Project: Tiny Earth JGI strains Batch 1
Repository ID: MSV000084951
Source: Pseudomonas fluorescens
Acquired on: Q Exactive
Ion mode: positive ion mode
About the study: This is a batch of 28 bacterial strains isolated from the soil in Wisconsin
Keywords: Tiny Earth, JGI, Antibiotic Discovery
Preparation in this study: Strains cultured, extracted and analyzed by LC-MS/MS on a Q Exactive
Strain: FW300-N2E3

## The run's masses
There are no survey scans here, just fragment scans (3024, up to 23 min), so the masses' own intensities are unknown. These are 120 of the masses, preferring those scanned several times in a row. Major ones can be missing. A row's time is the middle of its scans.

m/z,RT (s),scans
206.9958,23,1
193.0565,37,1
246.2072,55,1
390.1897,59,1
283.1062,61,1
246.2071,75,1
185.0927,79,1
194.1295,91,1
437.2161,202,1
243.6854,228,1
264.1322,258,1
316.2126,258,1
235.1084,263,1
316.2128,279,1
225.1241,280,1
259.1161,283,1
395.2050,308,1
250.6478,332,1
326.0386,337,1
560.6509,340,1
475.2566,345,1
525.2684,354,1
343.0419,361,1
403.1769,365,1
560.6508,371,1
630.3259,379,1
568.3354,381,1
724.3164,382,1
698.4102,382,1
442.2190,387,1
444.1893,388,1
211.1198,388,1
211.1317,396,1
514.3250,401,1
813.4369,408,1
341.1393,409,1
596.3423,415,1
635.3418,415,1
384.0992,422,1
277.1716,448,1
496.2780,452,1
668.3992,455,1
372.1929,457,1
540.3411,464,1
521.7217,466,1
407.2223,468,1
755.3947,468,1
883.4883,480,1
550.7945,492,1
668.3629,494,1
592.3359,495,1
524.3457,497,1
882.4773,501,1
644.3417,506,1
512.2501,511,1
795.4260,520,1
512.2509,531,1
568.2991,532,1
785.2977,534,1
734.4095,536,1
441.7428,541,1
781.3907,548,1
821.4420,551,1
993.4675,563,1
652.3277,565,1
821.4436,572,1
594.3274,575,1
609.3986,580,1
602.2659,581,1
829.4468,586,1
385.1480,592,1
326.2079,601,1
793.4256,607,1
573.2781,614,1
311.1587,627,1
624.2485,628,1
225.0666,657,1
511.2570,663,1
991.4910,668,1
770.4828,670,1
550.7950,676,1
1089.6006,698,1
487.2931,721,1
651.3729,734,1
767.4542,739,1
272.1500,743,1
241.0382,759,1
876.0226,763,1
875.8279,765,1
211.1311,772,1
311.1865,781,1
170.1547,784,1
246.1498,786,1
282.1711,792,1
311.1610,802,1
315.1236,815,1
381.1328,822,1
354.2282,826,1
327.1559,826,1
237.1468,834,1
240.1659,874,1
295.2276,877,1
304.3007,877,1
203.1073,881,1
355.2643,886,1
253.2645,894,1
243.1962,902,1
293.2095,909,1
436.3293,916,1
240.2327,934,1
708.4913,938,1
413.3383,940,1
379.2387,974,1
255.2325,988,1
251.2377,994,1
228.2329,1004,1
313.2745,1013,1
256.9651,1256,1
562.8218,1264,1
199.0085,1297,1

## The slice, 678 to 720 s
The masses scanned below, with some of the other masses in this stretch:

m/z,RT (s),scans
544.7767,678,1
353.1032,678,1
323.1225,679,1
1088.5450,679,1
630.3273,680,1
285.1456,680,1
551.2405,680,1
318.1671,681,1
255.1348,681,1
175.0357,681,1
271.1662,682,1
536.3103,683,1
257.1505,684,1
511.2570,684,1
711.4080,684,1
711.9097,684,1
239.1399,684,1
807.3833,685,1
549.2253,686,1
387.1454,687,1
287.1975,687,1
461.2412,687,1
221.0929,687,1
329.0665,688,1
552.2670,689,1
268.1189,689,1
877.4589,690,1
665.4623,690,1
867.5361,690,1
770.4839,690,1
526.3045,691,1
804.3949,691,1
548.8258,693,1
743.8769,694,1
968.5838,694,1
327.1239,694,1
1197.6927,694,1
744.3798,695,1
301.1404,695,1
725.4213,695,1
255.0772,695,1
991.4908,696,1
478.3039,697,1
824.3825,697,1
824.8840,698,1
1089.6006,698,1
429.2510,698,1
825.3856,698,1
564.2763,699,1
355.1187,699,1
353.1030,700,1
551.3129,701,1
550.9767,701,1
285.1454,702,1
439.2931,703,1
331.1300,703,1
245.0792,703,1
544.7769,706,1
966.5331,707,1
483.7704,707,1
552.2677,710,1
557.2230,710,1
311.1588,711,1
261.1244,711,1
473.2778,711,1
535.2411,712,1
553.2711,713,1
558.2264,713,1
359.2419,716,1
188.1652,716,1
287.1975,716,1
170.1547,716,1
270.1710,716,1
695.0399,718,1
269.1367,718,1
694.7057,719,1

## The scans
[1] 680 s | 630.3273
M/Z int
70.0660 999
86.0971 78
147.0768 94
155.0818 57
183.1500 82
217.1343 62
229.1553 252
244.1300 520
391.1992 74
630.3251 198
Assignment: Small ions: 155.0818 C7H11N2O2+, 147.0768 C5H11N2O3+, 86.0971 C5H12N+. Formula: undetermined. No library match.

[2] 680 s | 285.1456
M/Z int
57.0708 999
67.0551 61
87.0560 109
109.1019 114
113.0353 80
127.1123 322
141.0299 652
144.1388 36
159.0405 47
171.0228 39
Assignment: Ion formula C13H21N2O5+; adduct and structure open. (p = 0.99).
Peak assignments: 159.0405 C5H7N2O4+ | 141.0299 C5H5N2O3+ | 127.1123 C8H15O+ | 113.0353 C4H5N2O2+ | 109.1019 C8H13+ | 87.0560 C3H7N2O+ | 67.0551 C5H7+ | 57.0708 C4H9+

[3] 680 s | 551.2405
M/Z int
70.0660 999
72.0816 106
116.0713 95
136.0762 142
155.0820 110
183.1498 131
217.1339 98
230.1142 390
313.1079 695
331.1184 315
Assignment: Small ions: 155.0820 C7H11N2O2+, 136.0762 C8H10NO+, 116.0713 C5H10NO2+. Formula: undetermined. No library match.

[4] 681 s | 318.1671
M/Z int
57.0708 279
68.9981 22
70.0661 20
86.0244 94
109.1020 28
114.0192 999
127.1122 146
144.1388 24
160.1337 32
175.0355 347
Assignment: Small ions: 127.1122 C8H15O+, 114.0192 C4H4NO3+, 86.0244 C3H4NO2+. Formula: undetermined. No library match.

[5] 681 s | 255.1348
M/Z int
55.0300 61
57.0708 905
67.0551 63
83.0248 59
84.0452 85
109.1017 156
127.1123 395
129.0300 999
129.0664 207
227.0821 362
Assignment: C12H19N2O4+; most likely C12H18N2O4 as [M+H]+. No structure assigned. (p = 0.97).
Peak assignments: 129.0664 C5H9N2O2+ | 129.0300 C4H5N2O3+ | 127.1123 C8H15O+ | 109.1017 C8H13+ | 84.0452 C4H6NO+ | 83.0248 C3H3N2O+ | 67.0551 C5H7+ | 57.0708 C4H9+ | 55.0300 C2H3N2+

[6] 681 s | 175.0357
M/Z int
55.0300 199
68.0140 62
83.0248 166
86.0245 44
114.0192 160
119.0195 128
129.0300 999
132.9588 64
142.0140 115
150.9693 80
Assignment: Precursor loses CH2O2 to 129.0300. Tentative formulas, best first: C5H7N2O5+, score 0.94. The first would be C5H6N2O5 as [M+H]+. If C5H7N2O5+: assigned product ions: 129.0300 C4H5N2O3+, 114.0192 C4H4NO3+, 86.0245 C3H4NO2+, 83.0248 C3H3N2O+, 68.0140 C3H2NO+, 55.0300 C2H3N2+. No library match.

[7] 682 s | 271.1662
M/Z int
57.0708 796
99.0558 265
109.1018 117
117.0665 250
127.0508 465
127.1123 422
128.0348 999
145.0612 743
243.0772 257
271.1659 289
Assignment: Ion formula C13H23N2O4+; adduct and structure open. (p = 0.94).
Peak assignments: 271.1659 precursor | 145.0612 C5H9N2O3+ | 128.0348 C5H6NO3+ | 127.1123 C8H15O+ | 127.0508 C5H7N2O2+ | 117.0665 C4H9N2O2+ | 109.1018 C8H13+ | 99.0558 C4H7N2O+ | 57.0708 C4H9+

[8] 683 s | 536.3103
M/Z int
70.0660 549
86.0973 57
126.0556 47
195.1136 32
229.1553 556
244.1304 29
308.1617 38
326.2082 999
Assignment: C26H42N5O7+; most likely C26H41N5O7 as [M+H]+. No structure assigned. (p = 1.00).
Peak assignments: 326.2082 C16H28N3O4+ | 229.1553 C11H21N2O3+ | 126.0556 C6H8NO2+ | 86.0973 C5H12N+ | 70.0660 C4H8N+
Chance of each structure for C26H41N5O7 [M+H]+: CC(C)CC(NC(=O)C1CCCN1C(=O)C1CCCN1C(=O)C(NC(=O)C1CCC(=O)N1)C(C)C)C(=O)O (in silico) (0.08) | CCC(C)C(NC(=O)C1CCCN1C(=O)C1CCCN1C(=O)C(NC(=O)C1CCC(=O)N1)C(C)C)C(=O)O (in silico) (0.05) | none of these (0.87)

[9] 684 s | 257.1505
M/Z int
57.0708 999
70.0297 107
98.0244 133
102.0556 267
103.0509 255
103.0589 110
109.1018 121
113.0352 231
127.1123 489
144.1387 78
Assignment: C12H21N2O4+; most likely C12H20N2O4 as [M+H]+. No structure assigned. (p = 0.77). Class: Carboxylic acids and derivatives.
Peak assignments: 144.1387 C8H18NO+ | 127.1123 C8H15O+ | 113.0352 C4H5N2O2+ | 109.1018 C8H13+ | 103.0509 C3H7N2O2+ | 102.0556 C4H8NO2+ | 98.0244 C4H4NO2+ | 70.0297 C3H4NO+ | 57.0708 C4H9+
Chance of each structure for C12H20N2O4 [M+H]+: CCCCCCCC(=O)NC1CC(=O)N(O)C1=O (in silico) (0.13) | none of these (0.87)

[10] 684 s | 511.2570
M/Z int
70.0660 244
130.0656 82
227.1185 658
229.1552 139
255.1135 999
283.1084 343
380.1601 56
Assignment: C27H35N4O6+; most likely C27H34N4O6 as [M+H]+. No structure assigned. (p = 0.96).
Peak assignments: 283.1084 C16H15N2O3+ | 255.1135 C15H15N2O2+ | 229.1552 C11H21N2O3+ | 227.1185 C14H15N2O+ | 130.0656 C9H8N+ | 70.0660 C4H8N+

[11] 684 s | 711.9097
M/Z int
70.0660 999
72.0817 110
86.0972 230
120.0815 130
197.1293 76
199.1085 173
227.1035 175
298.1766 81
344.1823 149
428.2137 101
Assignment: Small ions: 120.0815 C8H10N+, 86.0972 C5H12N+. Commonly read as 86.0972 (leucine or isoleucine immonium), though other structures fit. Formula: undetermined. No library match.

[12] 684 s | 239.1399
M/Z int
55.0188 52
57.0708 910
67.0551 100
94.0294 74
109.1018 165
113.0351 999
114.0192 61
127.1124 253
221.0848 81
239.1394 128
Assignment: Elutes with scan 9, and together they fit one molecule, C12H20N2O4, as [M+H]+ there and [M+H-H2O]+ here. That would make the ion C12H19N2O3+.
Peak assignments: 239.1394 precursor | 127.1124 C8H15O+ | 114.0192 C4H4NO3+ | 113.0351 C4H5N2O2+ | 109.1018 C8H13+ | 94.0294 C5H4NO+ | 67.0551 C5H7+ | 57.0708 C4H9+ | 55.0188 C3H3O+

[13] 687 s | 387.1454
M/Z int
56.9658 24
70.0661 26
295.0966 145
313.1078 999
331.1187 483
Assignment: Best ion formula, uncertain: C21H23O7+. (p = 0.84).
Peak assignments: 331.1187 C18H19O6+ loss of C3H4O | 313.1078 C18H17O5+ loss of C3H6O2

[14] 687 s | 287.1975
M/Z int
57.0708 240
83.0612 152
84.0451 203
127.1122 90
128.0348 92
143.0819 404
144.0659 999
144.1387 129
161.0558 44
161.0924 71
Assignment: C14H27N2O4+; most likely C14H26N2O4 as [M+H]+. No structure assigned. (p = 0.98).
Peak assignments: 161.0924 C6H13N2O3+ | 161.0558 C5H9N2O4+ | 144.1387 C8H18NO+ | 144.0659 C6H10NO3+ | 143.0819 C6H11N2O2+ | 128.0348 C5H6NO3+ | 127.1122 C8H15O+ | 84.0451 C4H6NO+ | 83.0612 C4H7N2+ | 57.0708 C4H9+
Chance of each structure for C14H26N2O4 [M+H]+: CCCCCCCC(=O)NC(CCC(N)=O)C(=O)OC (in silico) (0.17) | none of these (0.83)

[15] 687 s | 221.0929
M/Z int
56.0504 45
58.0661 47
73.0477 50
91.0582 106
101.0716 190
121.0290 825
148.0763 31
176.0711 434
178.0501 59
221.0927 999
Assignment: C11H13N2O3+; most likely C11H12N2O3 as [M+H]+. No structure assigned. (p = 0.86).
Peak assignments: 221.0927 precursor | 178.0501 C9H8NO3+ loss of C2H5N | 176.0711 C10H10NO2+ loss of CH3NO | 121.0290 C7H5O2+ | 101.0716 C4H9N2O+ | 58.0661 C3H8N+ | 56.0504 C3H6N+
Chance of each structure for C11H12N2O3 [M+H]+: CC1OC(c2ccccc2O)=NC1C(N)=O (0.48) | CC1N=C(O)C1NC(=O)c1ccccc1O (in silico) (0.05) | none of these (0.47)

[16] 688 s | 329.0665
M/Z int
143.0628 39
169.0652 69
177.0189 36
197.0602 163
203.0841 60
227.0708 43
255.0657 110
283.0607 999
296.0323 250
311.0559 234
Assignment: C17H13O7+; most likely C17H12O7 as [M+H]+. No structure assigned. (p = 0.96).
Peak assignments: 311.0559 C17H11O6+ loss of H2O | 283.0607 C16H11O5+ loss of CH2O2 | 255.0657 C15H11O4+ loss of C2H2O3 | 227.0708 C14H11O3+ | 197.0602 C13H9O2+ | 169.0652 C12H9O+

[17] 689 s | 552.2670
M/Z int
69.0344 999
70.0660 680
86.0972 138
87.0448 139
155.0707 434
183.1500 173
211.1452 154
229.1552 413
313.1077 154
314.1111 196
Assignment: Small ions: 155.0707 C8H11O3+, 87.0448 C4H7O2+, 86.0972 C5H12N+. Formula: undetermined. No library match.

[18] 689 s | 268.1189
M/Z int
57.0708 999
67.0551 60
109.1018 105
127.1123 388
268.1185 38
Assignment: Best ion formula, uncertain: C13H18NO5+. (p = 0.57).
Peak assignments: 268.1185 precursor | 127.1123 C8H15O+ | 109.1018 C8H13+ | 67.0551 C5H7+ | 57.0708 C4H9+

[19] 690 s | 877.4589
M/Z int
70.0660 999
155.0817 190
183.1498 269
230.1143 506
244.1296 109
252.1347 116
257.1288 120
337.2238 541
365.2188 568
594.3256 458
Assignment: C43H61N10O10+; most likely C43H60N10O10 as [M+H]+. No structure assigned. (p = 0.75).
Peak assignments: 257.1288 C15H17N2O2+ | 252.1347 C12H18N3O3+ | 244.1296 C10H18N3O4+ | 230.1143 C9H16N3O4+ | 183.1498 C10H19N2O+ | 155.0817 C7H11N2O2+ | 70.0660 C4H8N+

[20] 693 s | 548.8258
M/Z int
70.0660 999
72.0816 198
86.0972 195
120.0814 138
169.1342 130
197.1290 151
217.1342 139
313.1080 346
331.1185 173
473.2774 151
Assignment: Small ions: 169.1342 C9H17N2O+, 120.0814 C8H10N+, 86.0972 C5H12N+. Commonly read as 86.0972 (leucine or isoleucine immonium), though other structures fit. Formula: undetermined. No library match.

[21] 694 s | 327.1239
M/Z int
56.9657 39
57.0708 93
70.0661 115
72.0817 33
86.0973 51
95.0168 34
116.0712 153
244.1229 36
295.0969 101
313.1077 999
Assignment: Precursor loses CH4O to 295.0969. Small ions: 116.0712 C5H10NO2+, 86.0973 C5H12N+. Formula: undetermined. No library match.

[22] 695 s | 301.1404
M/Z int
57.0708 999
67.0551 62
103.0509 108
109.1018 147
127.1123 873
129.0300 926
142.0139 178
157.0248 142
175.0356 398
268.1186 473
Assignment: Best ion formula, uncertain: C13H21N2O6+. (p = 0.77).
Peak assignments: 175.0356 C5H7N2O5+ | 157.0248 C5H5N2O4+ | 142.0139 C5H4NO4+ | 129.0300 C4H5N2O3+ | 127.1123 C8H15O+ | 109.1018 C8H13+ | 103.0509 C3H7N2O2+ | 67.0551 C5H7+ | 57.0708 C4H9+

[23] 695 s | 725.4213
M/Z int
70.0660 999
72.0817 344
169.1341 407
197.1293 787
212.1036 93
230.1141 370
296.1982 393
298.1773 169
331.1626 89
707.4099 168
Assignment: C33H57N8O10+; most likely C33H56N8O10 as [M+H]+. No structure assigned. (p = 0.91).
Peak assignments: 707.4099 C33H55N8O9+ loss of H2O | 331.1626 C13H23N4O6+ | 298.1773 C14H24N3O4+ | 296.1982 C15H26N3O3+ | 230.1141 C9H16N3O4+ | 212.1036 C9H14N3O3+ | 197.1293 C10H17N2O2+ | 169.1341 C9H17N2O+ | 72.0817 C4H10N+ | 70.0660 C4H8N+

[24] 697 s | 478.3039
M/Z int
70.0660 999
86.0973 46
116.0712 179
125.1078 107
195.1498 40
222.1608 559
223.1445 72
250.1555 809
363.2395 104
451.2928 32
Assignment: C24H40N5O5+; most likely C24H39N5O5 as [M+H]+. No structure assigned. (p = 0.90).
Peak assignments: 363.2395 C19H31N4O3+ | 250.1555 C13H20N3O2+ | 223.1445 C12H19N2O2+ | 222.1608 C12H20N3O+ | 195.1498 C11H19N2O+ | 125.1078 C7H13N2+ | 116.0712 C5H10NO2+ | 86.0973 C5H12N+ | 70.0660 C4H8N+

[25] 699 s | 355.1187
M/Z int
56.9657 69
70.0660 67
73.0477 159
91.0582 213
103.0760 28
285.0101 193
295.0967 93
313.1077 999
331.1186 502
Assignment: Best ion formula, uncertain: C20H19O6+.

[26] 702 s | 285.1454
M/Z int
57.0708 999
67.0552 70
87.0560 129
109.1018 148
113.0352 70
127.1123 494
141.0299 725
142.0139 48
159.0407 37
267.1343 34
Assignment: Ion formula C13H21N2O5+; adduct and structure open. (p = 0.99).
Peak assignments: 142.0139 C5H4NO4+ | 141.0299 C5H5N2O3+ | 127.1123 C8H15O+ | 113.0352 C4H5N2O2+ | 109.1018 C8H13+ | 87.0560 C3H7N2O+ | 67.0552 C5H7+ | 57.0708 C4H9+

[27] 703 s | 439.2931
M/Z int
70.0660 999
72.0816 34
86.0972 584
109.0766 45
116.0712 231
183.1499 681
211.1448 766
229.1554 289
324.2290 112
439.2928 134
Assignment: C22H39N4O5+; most likely C22H38N4O5 as [M+H]+. No structure assigned. (p = 0.97).
Peak assignments: 439.2928 precursor | 324.2290 C17H30N3O3+ | 229.1554 C11H21N2O3+ | 211.1448 C11H19N2O2+ | 183.1499 C10H19N2O+ | 116.0712 C5H10NO2+ | 109.0766 C6H9N2+ | 86.0972 C5H12N+ | 70.0660 C4H8N+
Chance of each structure for C22H38N4O5 [M+H]+: CC(C)CC(N)C(=O)N1CCCC1C(=O)N1CCCC1C(=O)NC(CC(C)C)C(=O)O (0.04) | CCC(C)C(NC(=O)C1CCCN1C(=O)C1CCCN1C(=O)C(N)CC(C)C)C(=O)O (in silico) (0.04) | CCC(C)C(N)C(=O)N1CCCC1C(=O)N1CCCC1C(=O)NC(C(=O)O)C(C)CC (in silico) (0.03) | CCC(C)C(N)C(=O)N1CCCC1C(=O)N1CCCC1C(=O)NC(CC(C)C)C(=O)O (in silico) (0.03) | none of these (0.86)

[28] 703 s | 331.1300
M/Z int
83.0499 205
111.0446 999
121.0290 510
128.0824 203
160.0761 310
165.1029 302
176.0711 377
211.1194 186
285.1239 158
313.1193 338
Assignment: C17H19N2O5+; most likely C17H18N2O5 as [M+H]+. No structure assigned. (p = 0.95).
Peak assignments: 313.1193 C17H17N2O4+ loss of H2O | 285.1239 C16H17N2O3+ loss of CH2O2 | 176.0711 C10H10NO2+ | 165.1029 C9H13N2O+ | 160.0761 C10H10NO+ | 121.0290 C7H5O2+ | 111.0446 C6H7O2+ | 83.0499 C5H7O+

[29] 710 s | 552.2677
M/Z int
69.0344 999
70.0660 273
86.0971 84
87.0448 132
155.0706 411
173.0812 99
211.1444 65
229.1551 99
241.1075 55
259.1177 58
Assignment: Ion formula C24H42NO13+; adduct and structure open. (p = 1.00).
Peak assignments: 259.1177 C12H19O6+ | 241.1075 C12H17O5+ | 173.0812 C8H13O4+ | 155.0706 C8H11O3+ | 87.0448 C4H7O2+ | 69.0344 C4H5O+

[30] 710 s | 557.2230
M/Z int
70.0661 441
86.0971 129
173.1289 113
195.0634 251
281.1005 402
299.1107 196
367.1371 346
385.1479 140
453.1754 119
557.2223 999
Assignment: Small ions: 173.1289 C8H17N2O2+, 86.0971 C5H12N+. Commonly read as 86.0971 (leucine or isoleucine immonium), though other structures fit. Formula: undetermined. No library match.

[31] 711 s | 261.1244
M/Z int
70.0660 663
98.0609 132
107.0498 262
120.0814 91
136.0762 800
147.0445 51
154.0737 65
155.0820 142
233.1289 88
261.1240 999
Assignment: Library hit: cyclo(tyrosyl-prolyl); C14H16N2O3; [M+H]+; O=C1C(Cc2ccc(O)cc2)N=C(O)C2CCCN12.
Peak assignments: 261.1240 precursor | 233.1289 C13H17N2O2+ loss of CO | 155.0820 C7H11N2O2+ | 147.0445 C9H7O2+ | 136.0762 C8H10NO+ tyrosine immonium | 107.0498 C7H7O+ hydroxybenzyl | 98.0609 C5H8NO+ | 70.0660 C4H8N+ pyrrolinium (proline/pyrrolidine immonium)

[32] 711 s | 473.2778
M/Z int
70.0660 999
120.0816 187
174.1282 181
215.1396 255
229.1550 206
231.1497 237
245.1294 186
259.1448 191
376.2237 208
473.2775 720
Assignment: C25H37N4O5+; most likely C25H36N4O5 as [M+H]+. No structure assigned. This scan alone may not settle the call. (p = 0.88).
Peak assignments: 473.2775 precursor | 376.2237 C20H30N3O4+ loss of C5H7NO | 259.1448 C15H19N2O2+ | 245.1294 C14H17N2O2+ | 231.1497 C14H19N2O+ | 229.1550 C11H21N2O3+ | 215.1396 C10H19N2O3+ | 174.1282 C12H16N+ | 120.0816 C8H10N+ | 70.0660 C4H8N+
Chance of each structure for C25H36N4O5 [M+H]+: CCC(C)C(NC(=O)C1CCCN1C(=O)C(Cc1ccccc1)NC(=O)C1CCCN1)C(=O)O (in silico) (0.13) | CC(C)CC(NC(=O)C1CCCN1C(=O)C(Cc1ccccc1)NC(=O)C1CCCN1)C(=O)O (in silico) (0.04) | none of these (0.83)

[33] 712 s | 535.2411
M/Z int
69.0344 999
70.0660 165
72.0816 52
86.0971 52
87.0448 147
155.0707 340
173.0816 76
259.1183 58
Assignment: Small ions: 173.0816 C8H13O4+, 155.0707 C8H11O3+, 87.0448 C4H7O2+, 86.0971 C5H12N+. Formula: undetermined. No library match.

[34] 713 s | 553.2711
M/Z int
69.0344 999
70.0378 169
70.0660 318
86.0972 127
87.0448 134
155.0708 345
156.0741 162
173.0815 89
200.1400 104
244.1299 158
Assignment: Best ion formula, uncertain: C24H42NO13+. What was isolated is the M+1 isotope of that ion. (p = 0.86)

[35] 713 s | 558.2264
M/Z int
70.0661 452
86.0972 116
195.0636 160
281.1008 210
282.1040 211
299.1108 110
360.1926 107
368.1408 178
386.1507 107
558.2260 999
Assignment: Small ions: 86.0972 C5H12N+. Commonly read as 86.0972 (leucine or isoleucine immonium), though other structures fit. Formula: undetermined. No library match.

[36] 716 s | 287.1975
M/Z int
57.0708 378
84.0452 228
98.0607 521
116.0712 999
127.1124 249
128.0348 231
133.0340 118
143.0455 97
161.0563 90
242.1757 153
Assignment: C14H27N2O4+; most likely C14H26N2O4 as [M+H]+. No structure assigned. (p = 0.75).
Peak assignments: 242.1757 C13H24NO3+ loss of CH3NO | 161.0563 C5H9N2O4+ | 143.0455 C5H7N2O3+ | 128.0348 C5H6NO3+ | 127.1124 C8H15O+ | 116.0712 C5H10NO2+ | 98.0607 C5H8NO+ | 84.0452 C4H6NO+ | 57.0708 C4H9+

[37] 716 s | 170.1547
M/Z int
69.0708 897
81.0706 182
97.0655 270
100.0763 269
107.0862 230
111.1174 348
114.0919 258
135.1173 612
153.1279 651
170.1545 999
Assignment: Ion formula C10H20NO+; adduct and structure open. (p = 1.00).
Peak assignments: 170.1545 precursor | 153.1279 C10H17O+ loss of NH3 | 135.1173 C10H15+ loss of H2O + NH3 | 114.0919 C6H12NO+ loss of C4H8 | 111.1174 C8H15+ loss of C2H5NO | 107.0862 C8H11+ | 100.0763 C5H10NO+ loss of C5H10 | 97.0655 C6H9O+ loss of C4H11N | 81.0706 C6H9+ loss of C4H11NO | 69.0708 C5H9+

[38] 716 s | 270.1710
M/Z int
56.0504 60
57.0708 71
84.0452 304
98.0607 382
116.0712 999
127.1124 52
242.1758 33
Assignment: Appears at about the same time as scan 36, and together they fit one molecule, C14H26N2O4, as [M+H]+ there and [M+H-NH3]+ here. So this ion is probably C14H24NO4+.
Peak assignments: 127.1124 C8H15O+ | 116.0712 C5H10NO2+ | 98.0607 C5H8NO+ | 84.0452 C4H6NO+ | 57.0708 C4H9+ | 56.0504 C3H6N+

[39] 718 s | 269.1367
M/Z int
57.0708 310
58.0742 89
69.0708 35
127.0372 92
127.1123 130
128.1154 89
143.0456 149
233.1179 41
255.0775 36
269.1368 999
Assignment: Small ions: 127.1123 C8H15O+. Formula: undetermined. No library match.

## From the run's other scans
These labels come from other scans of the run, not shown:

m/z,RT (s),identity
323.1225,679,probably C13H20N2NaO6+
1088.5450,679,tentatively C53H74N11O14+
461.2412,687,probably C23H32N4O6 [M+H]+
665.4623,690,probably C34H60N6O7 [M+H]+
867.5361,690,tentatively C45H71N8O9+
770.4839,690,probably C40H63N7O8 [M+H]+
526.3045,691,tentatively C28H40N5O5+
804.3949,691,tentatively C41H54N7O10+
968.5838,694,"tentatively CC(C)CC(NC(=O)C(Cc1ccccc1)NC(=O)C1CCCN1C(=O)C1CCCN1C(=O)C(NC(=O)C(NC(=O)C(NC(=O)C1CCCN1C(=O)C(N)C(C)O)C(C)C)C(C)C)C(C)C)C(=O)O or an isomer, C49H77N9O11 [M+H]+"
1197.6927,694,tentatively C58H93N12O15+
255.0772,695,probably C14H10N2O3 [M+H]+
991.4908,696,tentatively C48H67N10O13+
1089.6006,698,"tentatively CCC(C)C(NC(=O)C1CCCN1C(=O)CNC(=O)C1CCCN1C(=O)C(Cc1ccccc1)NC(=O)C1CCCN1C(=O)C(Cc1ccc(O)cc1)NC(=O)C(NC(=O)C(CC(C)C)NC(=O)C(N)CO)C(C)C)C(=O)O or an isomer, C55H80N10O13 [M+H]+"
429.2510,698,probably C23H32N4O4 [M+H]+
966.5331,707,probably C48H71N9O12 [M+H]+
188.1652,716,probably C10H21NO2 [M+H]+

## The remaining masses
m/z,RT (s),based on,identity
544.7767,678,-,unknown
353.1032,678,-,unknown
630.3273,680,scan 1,unknown
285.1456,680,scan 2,C13H21N2O5+
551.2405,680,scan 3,unknown
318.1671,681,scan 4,unknown
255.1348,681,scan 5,probably C12H18N2O4 [M+H]+
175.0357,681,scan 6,unknown
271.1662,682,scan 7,C13H23N2O4+
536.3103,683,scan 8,probably C26H41N5O7 [M+H]+
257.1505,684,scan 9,probably C12H20N2O4 [M+H]+
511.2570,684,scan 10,probably C27H34N4O6 [M+H]+
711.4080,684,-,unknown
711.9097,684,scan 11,unknown
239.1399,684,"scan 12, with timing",probably [M+H-H2O]+ of the molecule that gives 257.1505 (C12H20N2O4)
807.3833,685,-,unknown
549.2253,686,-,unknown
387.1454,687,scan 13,tentatively C21H23O7+
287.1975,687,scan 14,probably C14H26N2O4 [M+H]+
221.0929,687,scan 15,probably C11H12N2O3 [M+H]+
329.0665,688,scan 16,probably C17H12O7 [M+H]+
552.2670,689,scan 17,unknown
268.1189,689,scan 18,tentatively C13H18NO5+
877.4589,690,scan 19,probably C43H60N10O10 [M+H]+
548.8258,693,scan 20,unknown
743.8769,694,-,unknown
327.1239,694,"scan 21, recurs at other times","unknown (perhaps background, or a peak's tail)"
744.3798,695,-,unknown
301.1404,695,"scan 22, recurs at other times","tentatively C13H21N2O6+ (perhaps background, or a peak's tail)"
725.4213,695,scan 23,probably C33H56N8O10 [M+H]+
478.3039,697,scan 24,probably C24H39N5O5 [M+H]+
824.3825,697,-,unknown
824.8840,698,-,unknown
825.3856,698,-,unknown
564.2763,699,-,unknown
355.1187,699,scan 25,tentatively C20H19O6+
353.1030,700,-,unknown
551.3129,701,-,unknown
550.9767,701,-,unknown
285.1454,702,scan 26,C13H21N2O5+
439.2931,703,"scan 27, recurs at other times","probably C22H38N4O5 [M+H]+ (perhaps background, or a peak's tail)"
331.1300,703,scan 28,probably C17H18N2O5 [M+H]+
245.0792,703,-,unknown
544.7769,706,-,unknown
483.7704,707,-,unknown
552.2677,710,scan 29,C24H42NO13+
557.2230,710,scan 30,unknown
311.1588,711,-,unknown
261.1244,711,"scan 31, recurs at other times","putatively cyclo(tyrosyl-prolyl), C14H16N2O3 [M+H]+ (perhaps background, or a peak's tail)"
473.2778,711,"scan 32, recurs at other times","probably C25H36N4O5 [M+H]+ (perhaps background, or a peak's tail)"
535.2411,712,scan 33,unknown
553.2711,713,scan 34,perhaps an isotope peak of C24H42NO13+
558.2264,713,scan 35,unknown
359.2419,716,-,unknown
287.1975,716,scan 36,probably C14H26N2O4 [M+H]+
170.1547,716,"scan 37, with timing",probably [M+H-H2O]+ of the molecule that gives 188.1652 (C10H21NO2)
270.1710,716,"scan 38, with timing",probably [M+H-NH3]+ of the molecule that gives 287.1975 (C14H26N2O4)
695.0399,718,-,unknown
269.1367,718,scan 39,unknown
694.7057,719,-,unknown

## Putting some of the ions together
- At 684 s, 2 masses probably come from one molecule, C12H20N2O4: 257.1505 [M+H]+ and 239.1399 [M+H-H2O]+.
- At 716 s, 2 masses probably come from one molecule, C10H21NO2: 188.1652 [M+H]+ and 170.1547 [M+H-H2O]+.
- At 716 s, 2 masses probably come from one molecule, C14H26N2O4: 287.1975 [M+H]+ and 270.1710 [M+H-NH3]+.